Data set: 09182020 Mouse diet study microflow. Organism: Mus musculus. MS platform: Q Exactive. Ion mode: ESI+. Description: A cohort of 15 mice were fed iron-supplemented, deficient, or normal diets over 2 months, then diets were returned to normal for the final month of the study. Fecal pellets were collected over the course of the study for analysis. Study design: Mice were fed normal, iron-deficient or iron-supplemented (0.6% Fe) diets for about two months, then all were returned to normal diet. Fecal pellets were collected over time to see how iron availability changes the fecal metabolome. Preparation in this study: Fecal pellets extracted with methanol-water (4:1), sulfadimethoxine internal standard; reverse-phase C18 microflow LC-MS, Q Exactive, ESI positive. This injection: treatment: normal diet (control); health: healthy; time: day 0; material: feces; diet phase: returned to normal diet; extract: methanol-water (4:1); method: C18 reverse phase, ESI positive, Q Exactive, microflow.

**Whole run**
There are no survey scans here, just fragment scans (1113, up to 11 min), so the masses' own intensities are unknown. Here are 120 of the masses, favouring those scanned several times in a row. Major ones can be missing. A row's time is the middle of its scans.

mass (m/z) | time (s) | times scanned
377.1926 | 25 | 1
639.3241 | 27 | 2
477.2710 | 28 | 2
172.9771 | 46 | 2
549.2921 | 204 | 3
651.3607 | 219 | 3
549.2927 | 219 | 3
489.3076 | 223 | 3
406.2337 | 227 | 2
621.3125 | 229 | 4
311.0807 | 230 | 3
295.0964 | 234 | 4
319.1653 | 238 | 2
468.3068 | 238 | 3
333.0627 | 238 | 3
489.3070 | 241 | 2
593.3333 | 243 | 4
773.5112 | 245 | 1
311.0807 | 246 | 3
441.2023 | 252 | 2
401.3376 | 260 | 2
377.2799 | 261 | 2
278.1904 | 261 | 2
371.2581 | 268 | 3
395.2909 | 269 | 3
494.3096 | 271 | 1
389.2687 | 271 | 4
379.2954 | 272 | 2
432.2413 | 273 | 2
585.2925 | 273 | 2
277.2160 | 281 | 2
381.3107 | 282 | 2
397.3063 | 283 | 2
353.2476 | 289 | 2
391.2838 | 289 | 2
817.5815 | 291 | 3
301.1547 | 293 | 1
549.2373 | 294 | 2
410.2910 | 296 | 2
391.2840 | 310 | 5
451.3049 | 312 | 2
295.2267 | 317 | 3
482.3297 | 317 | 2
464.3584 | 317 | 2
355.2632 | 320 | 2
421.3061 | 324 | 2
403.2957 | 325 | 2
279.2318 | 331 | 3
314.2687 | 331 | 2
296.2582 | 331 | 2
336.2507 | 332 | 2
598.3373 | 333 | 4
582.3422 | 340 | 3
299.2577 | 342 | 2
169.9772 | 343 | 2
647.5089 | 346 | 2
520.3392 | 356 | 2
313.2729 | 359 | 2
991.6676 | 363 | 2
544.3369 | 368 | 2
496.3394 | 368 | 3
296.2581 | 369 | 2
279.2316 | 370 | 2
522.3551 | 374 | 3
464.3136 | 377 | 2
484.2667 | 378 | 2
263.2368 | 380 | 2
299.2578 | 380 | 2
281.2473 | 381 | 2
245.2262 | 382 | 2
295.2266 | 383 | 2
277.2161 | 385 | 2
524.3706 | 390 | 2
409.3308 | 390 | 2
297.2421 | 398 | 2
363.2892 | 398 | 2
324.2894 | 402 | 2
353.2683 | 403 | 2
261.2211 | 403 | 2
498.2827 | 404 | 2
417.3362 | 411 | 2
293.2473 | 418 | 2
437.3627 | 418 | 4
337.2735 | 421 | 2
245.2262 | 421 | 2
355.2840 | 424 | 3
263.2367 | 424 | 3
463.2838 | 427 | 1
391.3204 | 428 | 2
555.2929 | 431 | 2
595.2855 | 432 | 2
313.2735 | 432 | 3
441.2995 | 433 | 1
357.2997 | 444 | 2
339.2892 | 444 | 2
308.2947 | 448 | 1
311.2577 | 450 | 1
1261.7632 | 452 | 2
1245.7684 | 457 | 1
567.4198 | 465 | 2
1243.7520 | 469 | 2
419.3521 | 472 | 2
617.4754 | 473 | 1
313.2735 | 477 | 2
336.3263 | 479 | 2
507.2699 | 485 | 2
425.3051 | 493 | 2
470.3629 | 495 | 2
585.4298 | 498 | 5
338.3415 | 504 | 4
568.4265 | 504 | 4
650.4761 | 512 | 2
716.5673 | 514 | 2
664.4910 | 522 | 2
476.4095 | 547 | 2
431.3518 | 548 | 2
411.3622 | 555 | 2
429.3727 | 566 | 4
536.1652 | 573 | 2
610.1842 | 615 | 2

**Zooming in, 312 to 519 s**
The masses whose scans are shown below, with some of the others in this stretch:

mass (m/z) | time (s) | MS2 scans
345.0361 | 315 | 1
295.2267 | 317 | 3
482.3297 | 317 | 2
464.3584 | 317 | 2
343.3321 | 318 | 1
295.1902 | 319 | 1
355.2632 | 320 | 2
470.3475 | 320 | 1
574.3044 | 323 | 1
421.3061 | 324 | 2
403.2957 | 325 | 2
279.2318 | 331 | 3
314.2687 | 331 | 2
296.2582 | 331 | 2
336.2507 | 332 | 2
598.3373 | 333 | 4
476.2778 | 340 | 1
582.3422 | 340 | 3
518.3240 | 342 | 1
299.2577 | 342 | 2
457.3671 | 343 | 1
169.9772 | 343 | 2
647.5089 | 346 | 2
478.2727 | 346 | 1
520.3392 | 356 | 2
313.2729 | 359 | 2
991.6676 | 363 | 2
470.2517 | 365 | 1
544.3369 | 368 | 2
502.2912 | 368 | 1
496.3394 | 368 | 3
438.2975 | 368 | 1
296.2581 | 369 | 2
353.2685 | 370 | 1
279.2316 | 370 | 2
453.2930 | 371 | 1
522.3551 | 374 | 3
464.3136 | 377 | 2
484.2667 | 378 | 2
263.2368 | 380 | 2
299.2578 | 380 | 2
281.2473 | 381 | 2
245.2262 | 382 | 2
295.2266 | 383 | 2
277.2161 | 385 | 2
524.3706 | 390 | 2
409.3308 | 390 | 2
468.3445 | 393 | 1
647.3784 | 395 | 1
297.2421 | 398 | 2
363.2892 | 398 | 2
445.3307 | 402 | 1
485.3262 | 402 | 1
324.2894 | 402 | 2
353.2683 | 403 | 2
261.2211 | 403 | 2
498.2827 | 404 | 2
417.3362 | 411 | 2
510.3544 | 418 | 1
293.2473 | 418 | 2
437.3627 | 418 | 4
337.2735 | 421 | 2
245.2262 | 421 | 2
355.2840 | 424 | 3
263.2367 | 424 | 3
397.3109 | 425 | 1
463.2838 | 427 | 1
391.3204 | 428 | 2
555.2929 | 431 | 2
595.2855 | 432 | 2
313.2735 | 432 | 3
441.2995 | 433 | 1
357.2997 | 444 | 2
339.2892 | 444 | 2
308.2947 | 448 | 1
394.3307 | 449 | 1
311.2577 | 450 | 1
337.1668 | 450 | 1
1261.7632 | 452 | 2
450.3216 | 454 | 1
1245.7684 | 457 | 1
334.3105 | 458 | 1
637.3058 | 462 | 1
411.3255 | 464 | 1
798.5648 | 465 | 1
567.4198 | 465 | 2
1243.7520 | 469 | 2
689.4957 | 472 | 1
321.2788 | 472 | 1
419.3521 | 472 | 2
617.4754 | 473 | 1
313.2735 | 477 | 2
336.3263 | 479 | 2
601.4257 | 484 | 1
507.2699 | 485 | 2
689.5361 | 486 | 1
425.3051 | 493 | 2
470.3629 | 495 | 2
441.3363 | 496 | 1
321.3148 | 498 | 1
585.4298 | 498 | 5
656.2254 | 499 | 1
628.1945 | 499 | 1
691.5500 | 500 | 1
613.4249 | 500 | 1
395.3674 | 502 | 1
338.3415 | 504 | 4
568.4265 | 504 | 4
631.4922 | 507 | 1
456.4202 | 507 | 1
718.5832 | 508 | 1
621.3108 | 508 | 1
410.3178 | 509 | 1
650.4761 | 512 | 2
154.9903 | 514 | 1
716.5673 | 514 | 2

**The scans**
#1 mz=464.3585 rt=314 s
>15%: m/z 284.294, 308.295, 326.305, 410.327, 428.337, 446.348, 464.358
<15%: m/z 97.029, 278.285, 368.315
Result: Ion C24H50NO7+, likely [M+H]+ of C24H49NO7; structure open.
Assigned peaks:
- 464.358 = C24H50NO7+ (precursor)
- 446.348 = C24H48NO6+
- 428.337 = C24H46NO5+
- 410.327 = C24H44NO4+
- 326.305 = C20H40NO2+
- 284.294 = C18H38NO+
- 97.029 = C5H5O2+

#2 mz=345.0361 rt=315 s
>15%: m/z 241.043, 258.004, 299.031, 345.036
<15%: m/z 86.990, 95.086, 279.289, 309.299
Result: Ion C16H13N2O3S2+, likely [M+H]+ of C16H12N2O3S2; structure open.
Assigned peaks:
- 345.036 = C16H13N2O3S2+ (precursor)
- 299.031 = C15H11N2OS2+
- 258.004 = C13H8NOS2+
- 241.043 = C13H9N2OS+
- 86.990 = C3H3OS+
Ranked candidates for C16H12N2O3S2 [M+H]+:
- O=C(O)C1CSC(C2=NC3=CC(C=c4cc(O)ccc4=C3)S2)=N1: 12%
- COc1ccc2c(ccc3nc(C4=NC(C(=O)O)CS4)sc32)c1 (in silico): 10%
- O=C(O)C1CSC(c2cc(O)c3c(c2)Sc2ccccc2N3)=N1 (in silico): 3%
- none of these: 75%

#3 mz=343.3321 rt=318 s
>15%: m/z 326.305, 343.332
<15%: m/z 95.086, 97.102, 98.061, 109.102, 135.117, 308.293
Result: Ion formula C20H43N2O2+; adduct and structure open.
Assigned peaks:
- 343.332 = C20H43N2O2+ (precursor)
- 326.305 = C20H40NO2+
- 95.086 = C7H11+

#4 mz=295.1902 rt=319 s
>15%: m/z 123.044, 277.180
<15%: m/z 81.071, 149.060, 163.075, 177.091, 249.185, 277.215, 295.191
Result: Ion C17H27O4+, likely [M+H]+ of C17H26O4; structure open.
Assigned peaks:
- 295.191 = C17H27O4+ (precursor)
- 277.180 = C17H25O3+
- 249.185 = C16H25O2+
- 163.075 = C10H11O2+
- 149.060 = C9H9O2+
- 123.044 = C7H7O2+
Ranked candidates for C17H26O4 [M+H]+:
- O=C(O)CCCCCCCCCCc1cc(O)cc(O)c1 (in silico): 20%
- 11-(3,4-dihydroxyphenyl)undecanoic acid, O=C(O)CCCCCCCCCCc1ccc(O)c(O)c1: 4%
- none of these: 76%

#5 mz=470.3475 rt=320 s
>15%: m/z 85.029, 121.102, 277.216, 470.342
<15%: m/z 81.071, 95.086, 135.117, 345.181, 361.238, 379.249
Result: Lipid: CAR 19:2;O2 (C26H47NO6, [M+H]+).
Assigned peaks:
- 277.216 = C18H29O2+
- 135.117 = C10H15+
- 121.102 = C9H13+
- 95.086 = C7H11+
- 85.029 = C4H5O2+
- 81.071 = C6H9+

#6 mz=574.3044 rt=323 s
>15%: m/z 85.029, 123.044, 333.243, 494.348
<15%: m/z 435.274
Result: Ion C28H48NO9S+, likely [M+H]+ of C28H47NO9S; structure open.
Assigned peaks:
- 494.348 = C28H48NO6+
- 435.274 = C25H39O6+
- 333.243 = C21H33O3+
- 123.044 = C7H7O2+
- 85.029 = C4H5O2+
Ranked candidates for C28H47NO9S [M+H]+:
- C[N+](C)(C)CC(CC(=O)[O-])OC(=O)CCCCCCCCCCCCCCc1cc(O)cc(OS(=O)(=O)O)c1 (in silico): 22%
- none of these: 78%

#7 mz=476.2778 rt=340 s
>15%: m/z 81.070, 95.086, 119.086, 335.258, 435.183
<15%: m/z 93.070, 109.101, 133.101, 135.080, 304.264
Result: [M+H]+ of LPE 18:3, C23H42NO7P (rule-based lipid annotation).
Assigned peaks:
- 335.258 = C21H35O3+
- 304.264 = C20H34NO+
- 135.080 = C9H11O+
- 133.101 = C10H13+
- 119.086 = C9H11+
- 109.101 = C8H13+
- 95.086 = C7H11+
- 93.070 = C7H9+
- 81.070 = C6H9+

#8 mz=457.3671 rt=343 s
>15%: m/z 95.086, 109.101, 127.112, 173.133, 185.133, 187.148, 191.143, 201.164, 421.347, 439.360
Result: Ion formula C30H49O3+; adduct and structure open.
Assigned peaks:
- 421.347 = C30H45O+
- 201.164 = C15H21+
- 191.143 = C13H19O+
- 187.148 = C14H19+
- 185.133 = C14H17+
- 173.133 = C13H17+
- 127.112 = C8H15O+
- 109.101 = C8H13+
- 95.086 = C7H11+

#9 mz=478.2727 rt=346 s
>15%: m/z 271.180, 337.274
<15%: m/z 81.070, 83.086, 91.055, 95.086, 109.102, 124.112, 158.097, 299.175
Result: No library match. Ranked ion formulas (unconfirmed): C25H40N3O4S+ 0.36. By mass alone: 158.097 C11H12N+, 124.112 C8H14N+, 109.102 C8H13+, 95.086 C7H11+, 81.070 C6H9+.

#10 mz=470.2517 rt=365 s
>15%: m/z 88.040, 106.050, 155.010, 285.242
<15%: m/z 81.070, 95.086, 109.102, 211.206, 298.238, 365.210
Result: A weak lead: LPS 14:0, C20H40NO9P, [M+H]+.
Assigned peaks:
- 365.210 = C17H34O6P+
- 298.238 = C17H32NO3+
- 285.242 = C17H33O3+
- 211.206 = C14H27O+
- 155.010 = C3H8O5P+
- 109.102 = C8H13+
- 106.050 = C3H8NO3+
- 95.086 = C7H11+
- 88.040 = C3H6NO2+
- 81.070 = C6H9+

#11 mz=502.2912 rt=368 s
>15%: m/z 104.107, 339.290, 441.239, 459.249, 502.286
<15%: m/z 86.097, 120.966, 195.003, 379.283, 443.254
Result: Likely the lipid LPE 18:1 (C23H46NO7P, [M+Na]+).
Assigned peaks:
- 502.286 = C23H46NNaO7P+ (precursor)
- 459.249 = C21H41NaO7P+
- 443.254 = C21H41NaO6P+
- 441.239 = C21H39NaO6P+
- 379.283 = C21H40NaO4+
- 339.290 = C21H39O3+
- 195.003 = C3H9NaO6P+
- 104.107 = C5H14NO+
- 86.097 = C5H12N+

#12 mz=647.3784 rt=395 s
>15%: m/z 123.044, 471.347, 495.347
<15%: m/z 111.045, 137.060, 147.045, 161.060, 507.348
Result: Tentative composition C36H55O10+.
Assigned peaks:
- 495.347 = C32H47O4+
- 471.347 = C30H47O4+
- 161.060 = C10H9O2+
- 147.045 = C9H7O2+
- 137.060 = C8H9O2+
- 123.044 = C7H7O2+
- 111.045 = C6H7O2+

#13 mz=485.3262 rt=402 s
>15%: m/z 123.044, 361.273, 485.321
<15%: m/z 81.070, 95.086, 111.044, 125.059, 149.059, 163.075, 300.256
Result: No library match. Formula: undetermined. By mass alone: 123.044 C7H7O2+, 95.086 C7H11+.

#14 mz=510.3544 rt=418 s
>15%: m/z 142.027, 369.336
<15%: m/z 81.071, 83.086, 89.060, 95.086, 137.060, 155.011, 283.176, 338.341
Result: [M+H]+ of LPE 20:0, C25H52NO7P (rule-based lipid annotation).
Assigned peaks:
- 369.336 = C23H45O3+
- 155.011 = C3H8O5P+
- 142.027 = C2H9NO4P+
- 137.060 = C8H9O2+
- 95.086 = C7H11+
- 83.086 = C6H11+
- 81.071 = C6H9+

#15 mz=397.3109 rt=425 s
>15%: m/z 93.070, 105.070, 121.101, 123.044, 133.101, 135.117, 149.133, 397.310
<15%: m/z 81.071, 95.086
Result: Tentative composition C27H41O2+.
Assigned peaks:
- 397.310 = C27H41O2+ (precursor)
- 149.133 = C11H17+
- 135.117 = C10H15+
- 133.101 = C10H13+
- 123.044 = C7H7O2+
- 121.101 = C9H13+
- 105.070 = C8H9+
- 95.086 = C7H11+
- 93.070 = C7H9+
- 81.071 = C6H9+

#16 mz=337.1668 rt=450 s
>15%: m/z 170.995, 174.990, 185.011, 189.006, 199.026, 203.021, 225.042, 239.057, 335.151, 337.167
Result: Likely metal adduct ion.

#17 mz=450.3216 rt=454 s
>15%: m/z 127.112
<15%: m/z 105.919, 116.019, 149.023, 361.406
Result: Tentative composition C26H44NO5+.
Assigned peaks:
- 149.023 = C8H5O3+
- 127.112 = C8H15O+

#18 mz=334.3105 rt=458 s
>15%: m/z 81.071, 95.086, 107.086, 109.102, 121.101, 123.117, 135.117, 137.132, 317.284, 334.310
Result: Ion formula C22H40NO+; adduct and structure open.
Assigned peaks:
- 334.310 = C22H40NO+ (precursor)
- 317.284 = C22H37O+
- 137.132 = C10H17+
- 135.117 = C10H15+
- 123.117 = C9H15+
- 121.101 = C9H13+
- 109.102 = C8H13+
- 107.086 = C8H11+
- 95.086 = C7H11+
- 81.071 = C6H9+

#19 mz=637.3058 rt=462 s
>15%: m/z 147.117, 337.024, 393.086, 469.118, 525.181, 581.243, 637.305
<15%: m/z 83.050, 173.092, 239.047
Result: [M+H]+ of C33H50O8P2; best candidate, uncertain: CC(C)(C)c1ccc(OP2(=O)OCC3(CO2)COP(=O)(Oc2ccc(C(C)(C)C)cc2C(C)(C)C)OC3)c(C(C)(C)C)c1. Likely class: Organic phosphoric acids and derivatives.
Assigned peaks:
- 637.305 = C33H51O8P2+ (precursor)
- 581.243 = C29H43O8P2+
- 525.181 = C25H35O8P2+
- 469.118 = C21H27O8P2+
- 393.086 = C15H23O8P2+
- 337.024 = C11H15O8P2+
- 239.047 = C11H12O4P+
- 147.117 = C11H15+
- 83.050 = C5H7O+
Ranked candidates for C33H50O8P2 [M+H]+:
- CC(C)(C)c1ccc(OP2(=O)OCC3(CO2)COP(=O)(Oc2ccc(C(C)(C)C)cc2C(C)(C)C)OC3)c(C(C)(C)C)c1: 64%
- none of these: 36%

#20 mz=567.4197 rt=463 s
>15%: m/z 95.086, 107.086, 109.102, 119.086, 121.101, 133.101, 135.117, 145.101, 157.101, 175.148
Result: Ion C40H55O2+, likely [M+H]+ of C40H54O2; structure open. Likely class: Prenol lipids.
Assigned peaks:
- 175.148 = C13H19+
- 157.101 = C12H13+
- 145.101 = C11H13+
- 135.117 = C10H15+
- 133.101 = C10H13+
- 121.101 = C9H13+
- 119.086 = C9H11+
- 109.102 = C8H13+
- 107.086 = C8H11+
- 95.086 = C7H11+
Ranked candidates for C40H54O2 [M+H]+:
- Diatoxanthin, CC(C#CC1=C(C)CC(O)CC1(C)C)=CC=CC(C)=CC=CC=C(C)C=CC=C(C)C=CC1=C(C)CC(O)CC1(C)C: 11%
- none of these: 89%

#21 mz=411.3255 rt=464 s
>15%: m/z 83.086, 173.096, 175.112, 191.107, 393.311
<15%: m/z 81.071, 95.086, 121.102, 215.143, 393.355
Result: Ion formula C28H43O2+; adduct and structure open. Likely class: Steroids and steroid derivatives.
Assigned peaks:
- 215.143 = C15H19O+
- 191.107 = C12H15O2+
- 175.112 = C12H15O+
- 173.096 = C12H13O+
- 121.102 = C9H13+
- 95.086 = C7H11+
- 83.086 = C6H11+
- 81.071 = C6H9+
Ranked candidates:
- C=C(CCC(C)C1CCC2C3=C(CCC21C)C1(C)CCC(O)CC1=CC3=O)C(C)C as [M+H]+ (in silico): 10%
- Ergosterol peroxide, CC(C)C(C)C=CC(C)C1CCC2C1(C)CCC1C23C=CC2(CC(O)CCC12C)OO3 as [M+H-H2O]+: 4%
- none of these: 86%

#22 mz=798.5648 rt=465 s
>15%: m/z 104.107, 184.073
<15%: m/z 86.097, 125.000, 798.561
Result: [M+H]+ of PC 36:4;O, C44H80NO9P.
Assigned peaks:
- 798.561 = C44H81NO9P+ (precursor)
- 184.073 = C5H15NO4P+
- 125.000 = C2H6O4P+
- 104.107 = C5H14NO+
- 86.097 = C5H12N+

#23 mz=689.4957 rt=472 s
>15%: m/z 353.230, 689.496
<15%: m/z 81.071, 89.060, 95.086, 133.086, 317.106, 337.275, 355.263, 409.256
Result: Ion C39H70NaO8+, likely [M+Na]+ of C39H70O8; structure open.
Assigned peaks:
- 689.496 = C39H70NaO8+ (precursor)
- 409.256 = C21H38NaO6+
- 355.263 = C24H35O2+
- 353.230 = C18H34NaO5+
- 337.275 = C21H37O3+
- 95.086 = C7H11+
- 81.071 = C6H9+

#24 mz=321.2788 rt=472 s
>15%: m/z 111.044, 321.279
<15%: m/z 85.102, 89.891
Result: Ion C21H37O2+, likely [M+H]+ of C21H36O2; structure open.
Assigned peaks:
- 321.279 = C21H37O2+ (precursor)
- 111.044 = C6H7O2+
- 85.102 = C6H13+
Ranked candidates for C21H36O2 [M+H]+:
- 4-pentadecoxyphenol, CCCCCCCCCCCCCCCOc1ccc(O)cc1: 36%
- Adipostatin A, CCCCCCCCCCCCCCCc1cc(O)cc(O)c1: 25%
- 3-pentadecoxyphenol, CCCCCCCCCCCCCCCOc1cccc(O)c1: 4%
- none of these: 35%

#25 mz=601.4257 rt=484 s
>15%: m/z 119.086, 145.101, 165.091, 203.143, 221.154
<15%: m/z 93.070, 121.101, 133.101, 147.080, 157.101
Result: Ion formula C40H57O4+; adduct and structure open. Likely class: Prenol lipids.
Assigned peaks:
- 221.154 = C14H21O2+
- 203.143 = C14H19O+
- 165.091 = C10H13O2+
- 157.101 = C12H13+
- 147.080 = C10H11O+
- 145.101 = C11H13+
- 133.101 = C10H13+
- 121.101 = C9H13+
- 119.086 = C9H11+
- 93.070 = C7H9+

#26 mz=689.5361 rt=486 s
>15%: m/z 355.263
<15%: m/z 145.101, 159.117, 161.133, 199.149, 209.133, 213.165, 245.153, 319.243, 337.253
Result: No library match. Ranked ion formulas (unconfirmed): C42H73O7+ 0.32. By mass alone: 161.133 C12H17+, 159.117 C12H15+, 145.101 C11H13+.

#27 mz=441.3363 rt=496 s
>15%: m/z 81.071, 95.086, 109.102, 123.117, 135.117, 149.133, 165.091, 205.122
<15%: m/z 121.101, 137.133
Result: Level 3: related to the [M+H]+ ion of a known compound, CC(C)=CCCC(C)=CCCC(C)=CCC=C(C)CCc1cc(O)cc(O)c1O, with +C3H6 (+42.0470 Da). 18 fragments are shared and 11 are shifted. Likely C29H44O3, observed as [M+H]+. The scaffold is a hypothesis.
Assigned peaks:
- 205.122 = C13H17O2+
- 165.091 = C10H13O2+
- 149.133 = C11H17+
- 137.133 = C10H17+
- 135.117 = C10H15+
- 123.117 = C9H15+
- 121.101 = C9H13+
- 109.102 = C8H13+
- 95.086 = C7H11+
- 81.071 = C6H9+

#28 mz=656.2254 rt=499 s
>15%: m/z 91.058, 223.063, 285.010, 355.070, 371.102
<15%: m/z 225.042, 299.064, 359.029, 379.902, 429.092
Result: Likely siloxane background ion.

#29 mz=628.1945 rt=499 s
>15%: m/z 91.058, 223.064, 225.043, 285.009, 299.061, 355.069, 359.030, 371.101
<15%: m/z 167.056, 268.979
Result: Likely siloxane background ion.

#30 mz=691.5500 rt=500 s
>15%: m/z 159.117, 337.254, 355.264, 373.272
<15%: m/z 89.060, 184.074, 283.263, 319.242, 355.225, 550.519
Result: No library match. Formula: undetermined. By mass alone: 159.117 C12H15+, 89.060 C4H9O2+.

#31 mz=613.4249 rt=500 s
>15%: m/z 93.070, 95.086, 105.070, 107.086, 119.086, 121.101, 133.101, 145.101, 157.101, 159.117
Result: Tentative composition C41H57O4+.
Assigned peaks:
- 159.117 = C12H15+
- 157.101 = C12H13+
- 145.101 = C11H13+
- 133.101 = C10H13+
- 121.101 = C9H13+
- 119.086 = C9H11+
- 107.086 = C8H11+
- 105.070 = C8H9+
- 95.086 = C7H11+
- 93.070 = C7H9+

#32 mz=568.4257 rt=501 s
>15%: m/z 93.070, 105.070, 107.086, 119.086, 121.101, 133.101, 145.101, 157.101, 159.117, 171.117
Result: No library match. Ranked ion formulas (unconfirmed): C38H54N3O+ 0.50. The first would be C38H53N3O as [M+H]+. Under C38H54N3O+: assigned ions: 171.117 C13H15+, 159.117 C12H15+, 157.101 C12H13+, 145.101 C11H13+, 133.101 C10H13+, 121.101 C9H13+, 119.086 C9H11+, 107.086 C8H11+, 105.070 C8H9+, 93.070 C7H9+.

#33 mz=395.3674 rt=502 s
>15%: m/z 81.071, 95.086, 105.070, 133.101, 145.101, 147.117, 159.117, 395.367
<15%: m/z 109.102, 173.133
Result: Tentative composition C29H47+. Likely class: Steroids and steroid derivatives.
Assigned peaks:
- 395.367 = C29H47+ (precursor)
- 173.133 = C13H17+
- 159.117 = C12H15+
- 147.117 = C11H15+
- 145.101 = C11H13+
- 133.101 = C10H13+
- 109.102 = C8H13+
- 105.070 = C8H9+
- 95.086 = C7H11+
- 81.071 = C6H9+
Ranked candidates:
- Ikshusterol, CCC(CCC(C)C1CCC2C3C(O)C=C4CC(O)CCC4(C)C3CCC12C)C(C)C as [M+H-2H2O]+: 19%
- Stigmast-4-ene-3,6-diol, CCC(CCC(C)C1CCC2C3CC(O)C4=CC(O)CCC4(C)C3CCC12C)C(C)C as [M+H-2H2O]+: 4%
- CCC(CCC(C)C1CCC2C3C=CC4=CC=CCC4(C)C3CCC12C)C(C)C as [M+H]+: 4%
- none of these: 73%

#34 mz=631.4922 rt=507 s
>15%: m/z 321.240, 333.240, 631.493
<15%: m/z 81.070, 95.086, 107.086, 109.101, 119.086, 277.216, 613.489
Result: Ion C37H68NaO6+, likely [M+Na]+ of C37H68O6; structure open. A better scan would help confirm this.
Assigned peaks:
- 631.493 = C37H68NaO6+ (precursor)
- 333.240 = C19H34NaO3+
- 321.240 = C18H34NaO3+
- 277.216 = C18H29O2+
- 119.086 = C9H11+
- 109.101 = C8H13+
- 107.086 = C8H11+
- 95.086 = C7H11+
- 81.070 = C6H9+
Ranked candidates for C37H68O6 [M+Na]+:
- CCCCCCC(O)CC=CCCCCCCCC(=O)OCOC(=O)CCCCCCCC=CCC(O)CCCCCC: 25%
- CCCCCC=CCC(O)CCCCCCCCC(=O)OCOC(=O)CCCCCCCCC(O)CC=CCCCCC: 4%
- none of these: 71%

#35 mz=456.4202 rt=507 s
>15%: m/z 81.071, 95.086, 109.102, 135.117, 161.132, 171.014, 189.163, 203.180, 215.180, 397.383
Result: C31H54NO+ fits the precursor's mass; [M+CH3CN+H]+ of C29H50O. Structure not assigned.
Assigned peaks:
- 397.383 = C29H49+
- 215.180 = C16H23+
- 203.180 = C15H23+
- 189.163 = C14H21+
- 161.132 = C12H17+
- 135.117 = C10H15+
- 109.102 = C8H13+
- 95.086 = C7H11+
- 81.071 = C6H9+

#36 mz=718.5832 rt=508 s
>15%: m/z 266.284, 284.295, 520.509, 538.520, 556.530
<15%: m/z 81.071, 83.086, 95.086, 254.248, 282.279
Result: A weak lead: HexCer 34:0;O3, C40H79NO9, [M+H]+.
Assigned peaks:
- 556.530 = C34H70NO4+
- 538.520 = C34H68NO3+
- 520.509 = C34H66NO2+
- 284.295 = C18H38NO+
- 282.279 = C18H36NO+
- 266.284 = C18H36N+
- 254.248 = C16H32NO+
- 95.086 = C7H11+
- 83.086 = C6H11+
- 81.071 = C6H9+

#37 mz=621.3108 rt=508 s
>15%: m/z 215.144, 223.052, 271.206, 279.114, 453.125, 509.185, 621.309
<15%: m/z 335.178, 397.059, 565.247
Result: Ion C33H51O7P2+, likely [M+H]+ of C33H50O7P2; structure open. Likely class: Benzene and substituted derivatives.
Assigned peaks:
- 621.309 = C33H51O7P2+ (precursor)
- 509.185 = C25H35O7P2+
- 453.125 = C21H27O7P2+
- 335.178 = C19H28O3P+
- 279.114 = C15H20O3P+
- 271.206 = C19H27O+
- 223.052 = C11H12O3P+
- 215.144 = C15H19O+

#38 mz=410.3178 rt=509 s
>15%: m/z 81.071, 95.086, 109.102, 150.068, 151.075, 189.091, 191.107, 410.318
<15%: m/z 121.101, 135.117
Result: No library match. Formula: undetermined. By mass alone: 135.117 C10H15+, 121.101 C9H13+, 109.102 C8H13+, 95.086 C7H11+.

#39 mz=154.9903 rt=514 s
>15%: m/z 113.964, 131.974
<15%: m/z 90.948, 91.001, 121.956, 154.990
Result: Probably not a sample metabolite as such: iron adduct ion, FeC4H7N2O+.

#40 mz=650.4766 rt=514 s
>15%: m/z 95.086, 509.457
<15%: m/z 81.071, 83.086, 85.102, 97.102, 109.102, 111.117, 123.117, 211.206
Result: phosphatidylethanolamine; PE 29:0; C34H68NO8P; [M+H]+. Only the total of carbons and double bonds is known.
Assigned peaks:
- 509.457 = C32H61O4+
- 123.117 = C9H15+
- 111.117 = C8H15+
- 109.102 = C8H13+
- 97.102 = C7H13+
- 95.086 = C7H11+
- 85.102 = C6H13+
- 83.086 = C6H11+
- 81.071 = C6H9+

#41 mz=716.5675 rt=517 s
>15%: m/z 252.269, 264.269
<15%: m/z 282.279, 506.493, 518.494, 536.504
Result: Likely the lipid HexCer 34:1;O3 (C40H77NO9, [M+H]+).
Assigned peaks:
- 536.504 = C34H66NO3+
- 518.494 = C34H64NO2+
- 282.279 = C18H36NO+
- 264.269 = C18H34N+
- 252.269 = C17H34N+

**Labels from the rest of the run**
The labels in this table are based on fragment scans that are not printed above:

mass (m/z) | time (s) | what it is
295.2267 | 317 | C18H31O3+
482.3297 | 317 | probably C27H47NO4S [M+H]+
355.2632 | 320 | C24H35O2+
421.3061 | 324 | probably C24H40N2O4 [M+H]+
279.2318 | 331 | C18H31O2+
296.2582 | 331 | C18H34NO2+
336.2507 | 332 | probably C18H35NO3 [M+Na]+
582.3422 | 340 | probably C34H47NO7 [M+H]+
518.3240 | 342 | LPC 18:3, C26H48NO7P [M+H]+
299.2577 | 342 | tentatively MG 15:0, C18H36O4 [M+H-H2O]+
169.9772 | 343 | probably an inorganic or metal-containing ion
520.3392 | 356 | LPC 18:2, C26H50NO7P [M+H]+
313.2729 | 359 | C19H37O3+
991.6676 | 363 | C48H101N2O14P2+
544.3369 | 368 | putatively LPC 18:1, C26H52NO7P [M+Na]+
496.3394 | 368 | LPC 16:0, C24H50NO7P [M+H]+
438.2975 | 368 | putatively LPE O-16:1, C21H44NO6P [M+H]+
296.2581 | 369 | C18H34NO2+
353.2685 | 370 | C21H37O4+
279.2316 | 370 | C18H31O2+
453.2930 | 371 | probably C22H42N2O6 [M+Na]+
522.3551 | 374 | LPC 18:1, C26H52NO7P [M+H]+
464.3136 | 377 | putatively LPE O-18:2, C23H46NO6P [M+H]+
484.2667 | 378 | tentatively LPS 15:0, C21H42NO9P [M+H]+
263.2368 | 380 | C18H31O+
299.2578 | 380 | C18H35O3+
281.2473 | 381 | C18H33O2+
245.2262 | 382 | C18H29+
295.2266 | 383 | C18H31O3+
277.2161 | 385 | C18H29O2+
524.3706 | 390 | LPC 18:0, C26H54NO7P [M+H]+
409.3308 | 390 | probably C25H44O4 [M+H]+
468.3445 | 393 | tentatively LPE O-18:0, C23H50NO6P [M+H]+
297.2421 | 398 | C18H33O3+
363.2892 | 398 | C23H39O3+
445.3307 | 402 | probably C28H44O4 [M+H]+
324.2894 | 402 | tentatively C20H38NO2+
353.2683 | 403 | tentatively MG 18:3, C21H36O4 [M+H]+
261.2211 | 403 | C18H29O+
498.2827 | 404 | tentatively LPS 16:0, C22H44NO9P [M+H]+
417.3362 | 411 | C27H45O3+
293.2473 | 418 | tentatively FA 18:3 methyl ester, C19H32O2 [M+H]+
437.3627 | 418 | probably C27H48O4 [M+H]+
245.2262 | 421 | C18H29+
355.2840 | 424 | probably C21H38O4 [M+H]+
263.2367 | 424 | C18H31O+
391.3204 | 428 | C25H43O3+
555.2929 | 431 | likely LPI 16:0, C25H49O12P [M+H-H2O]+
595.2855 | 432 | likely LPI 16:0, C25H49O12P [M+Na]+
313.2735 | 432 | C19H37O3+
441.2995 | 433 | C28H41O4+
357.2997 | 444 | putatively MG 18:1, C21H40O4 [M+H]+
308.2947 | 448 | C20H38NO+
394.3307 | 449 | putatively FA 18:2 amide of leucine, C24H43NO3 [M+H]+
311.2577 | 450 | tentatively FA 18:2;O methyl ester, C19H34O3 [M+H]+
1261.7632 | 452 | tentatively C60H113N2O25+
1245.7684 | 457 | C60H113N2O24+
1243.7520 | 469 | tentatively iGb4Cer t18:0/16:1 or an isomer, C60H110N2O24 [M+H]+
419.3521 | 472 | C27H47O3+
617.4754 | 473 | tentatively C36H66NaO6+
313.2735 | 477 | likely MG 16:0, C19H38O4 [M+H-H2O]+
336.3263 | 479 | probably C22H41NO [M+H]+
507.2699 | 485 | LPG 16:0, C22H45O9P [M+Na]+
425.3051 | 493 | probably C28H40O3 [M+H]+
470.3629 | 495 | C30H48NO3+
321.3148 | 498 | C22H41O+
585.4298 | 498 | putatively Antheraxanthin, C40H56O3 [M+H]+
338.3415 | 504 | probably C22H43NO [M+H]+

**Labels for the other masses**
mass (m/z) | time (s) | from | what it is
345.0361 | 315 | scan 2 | probably C16H12N2O3S2 [M+H]+
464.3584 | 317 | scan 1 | probably C24H49NO7 [M+H]+
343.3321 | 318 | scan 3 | C20H43N2O2+
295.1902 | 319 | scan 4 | probably C17H26O4 [M+H]+
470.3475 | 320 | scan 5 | CAR 19:2;O2, C26H47NO6 [M+H]+
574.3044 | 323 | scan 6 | probably C28H47NO9S [M+H]+
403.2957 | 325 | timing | probably [M+H-H2O]+ of the molecule that gives 421.3061 (C24H40N2O4)
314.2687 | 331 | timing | probably [M+H]+ of the molecule that gives 336.2507 (C18H35NO3)
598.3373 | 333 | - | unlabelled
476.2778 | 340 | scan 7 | LPE 18:3, C23H42NO7P [M+H]+
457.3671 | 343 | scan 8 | C30H49O3+
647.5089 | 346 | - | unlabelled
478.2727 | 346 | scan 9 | unlabelled
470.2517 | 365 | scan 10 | tentatively LPS 14:0, C20H40NO9P [M+H]+
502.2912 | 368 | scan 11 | likely LPE 18:1, C23H46NO7P [M+Na]+
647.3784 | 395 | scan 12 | tentatively C36H55O10+
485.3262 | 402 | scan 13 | unlabelled
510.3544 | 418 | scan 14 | LPE 20:0, C25H52NO7P [M+H]+
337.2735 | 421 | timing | probably [M+H-H2O]+ of the molecule that gives 355.2840 (C21H38O4)
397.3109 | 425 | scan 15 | tentatively C27H41O2+
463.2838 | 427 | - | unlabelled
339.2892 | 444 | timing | probably [M+H-H2O]+ of the molecule that gives 357.2997 (putatively MG 18:1)
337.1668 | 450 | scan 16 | probably a metal adduct ion
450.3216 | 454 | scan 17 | tentatively C26H44NO5+
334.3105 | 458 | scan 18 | C22H40NO+
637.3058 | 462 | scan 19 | tentatively CC(C)(C)c1ccc(OP2(=O)OCC3(CO2)COP(=O)(Oc2ccc(C(C)(C)C)cc2C(C)(C)C)OC3)c(C(C)(C)C)c1, C33H50O8P2 [M+H]+, usually a lab contaminant
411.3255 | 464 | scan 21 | C28H43O2+
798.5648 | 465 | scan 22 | PC 36:4;O, C44H80NO9P [M+H]+
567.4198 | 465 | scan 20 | probably C40H54O2 [M+H]+
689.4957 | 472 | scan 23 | probably C39H70O8 [M+Na]+
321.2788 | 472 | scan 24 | probably C21H36O2 [M+H]+
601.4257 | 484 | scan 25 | C40H57O4+
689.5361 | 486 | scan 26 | unlabelled
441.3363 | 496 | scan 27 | probably C29H44O3 [M+H]+
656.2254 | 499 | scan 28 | probably a siloxane background ion
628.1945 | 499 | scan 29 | probably a siloxane background ion
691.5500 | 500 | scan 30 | unlabelled
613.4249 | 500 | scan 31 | tentatively C41H57O4+
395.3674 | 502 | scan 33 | tentatively C29H47+
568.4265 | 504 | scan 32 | unlabelled
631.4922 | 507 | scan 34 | probably C37H68O6 [M+Na]+
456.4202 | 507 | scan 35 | probably C29H50O [M+CH3CN+H]+
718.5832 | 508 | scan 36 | tentatively HexCer 34:0;O3, C40H79NO9 [M+H]+
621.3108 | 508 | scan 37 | probably C33H50O7P2 [M+H]+
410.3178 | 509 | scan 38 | unlabelled
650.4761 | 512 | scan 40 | PE 29:0, C34H68NO8P [M+H]+
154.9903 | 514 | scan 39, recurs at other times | probably an iron adduct ion (perhaps background, or a peak's tail)
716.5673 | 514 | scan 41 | likely HexCer 34:1;O3, C40H77NO9 [M+H]+

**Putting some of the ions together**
- At 324 s, 2 masses probably come from one molecule, C24H40N2O4: 421.3061 [M+H]+ and 403.2957 [M+H-H2O]+.
- At 332 s, 2 masses probably come from one molecule, C18H35NO3: 336.2507 [M+Na]+ and 314.2687 [M+H]+.
- At 424 s, 2 masses probably come from one molecule, C21H38O4: 355.2840 [M+H]+ and 337.2735 [M+H-H2O]+.
- At 444 s, 2 masses probably come from one molecule, putatively MG 18:1 (C21H40O4): 357.2997 [M+H]+ and 339.2892 [M+H-H2O]+.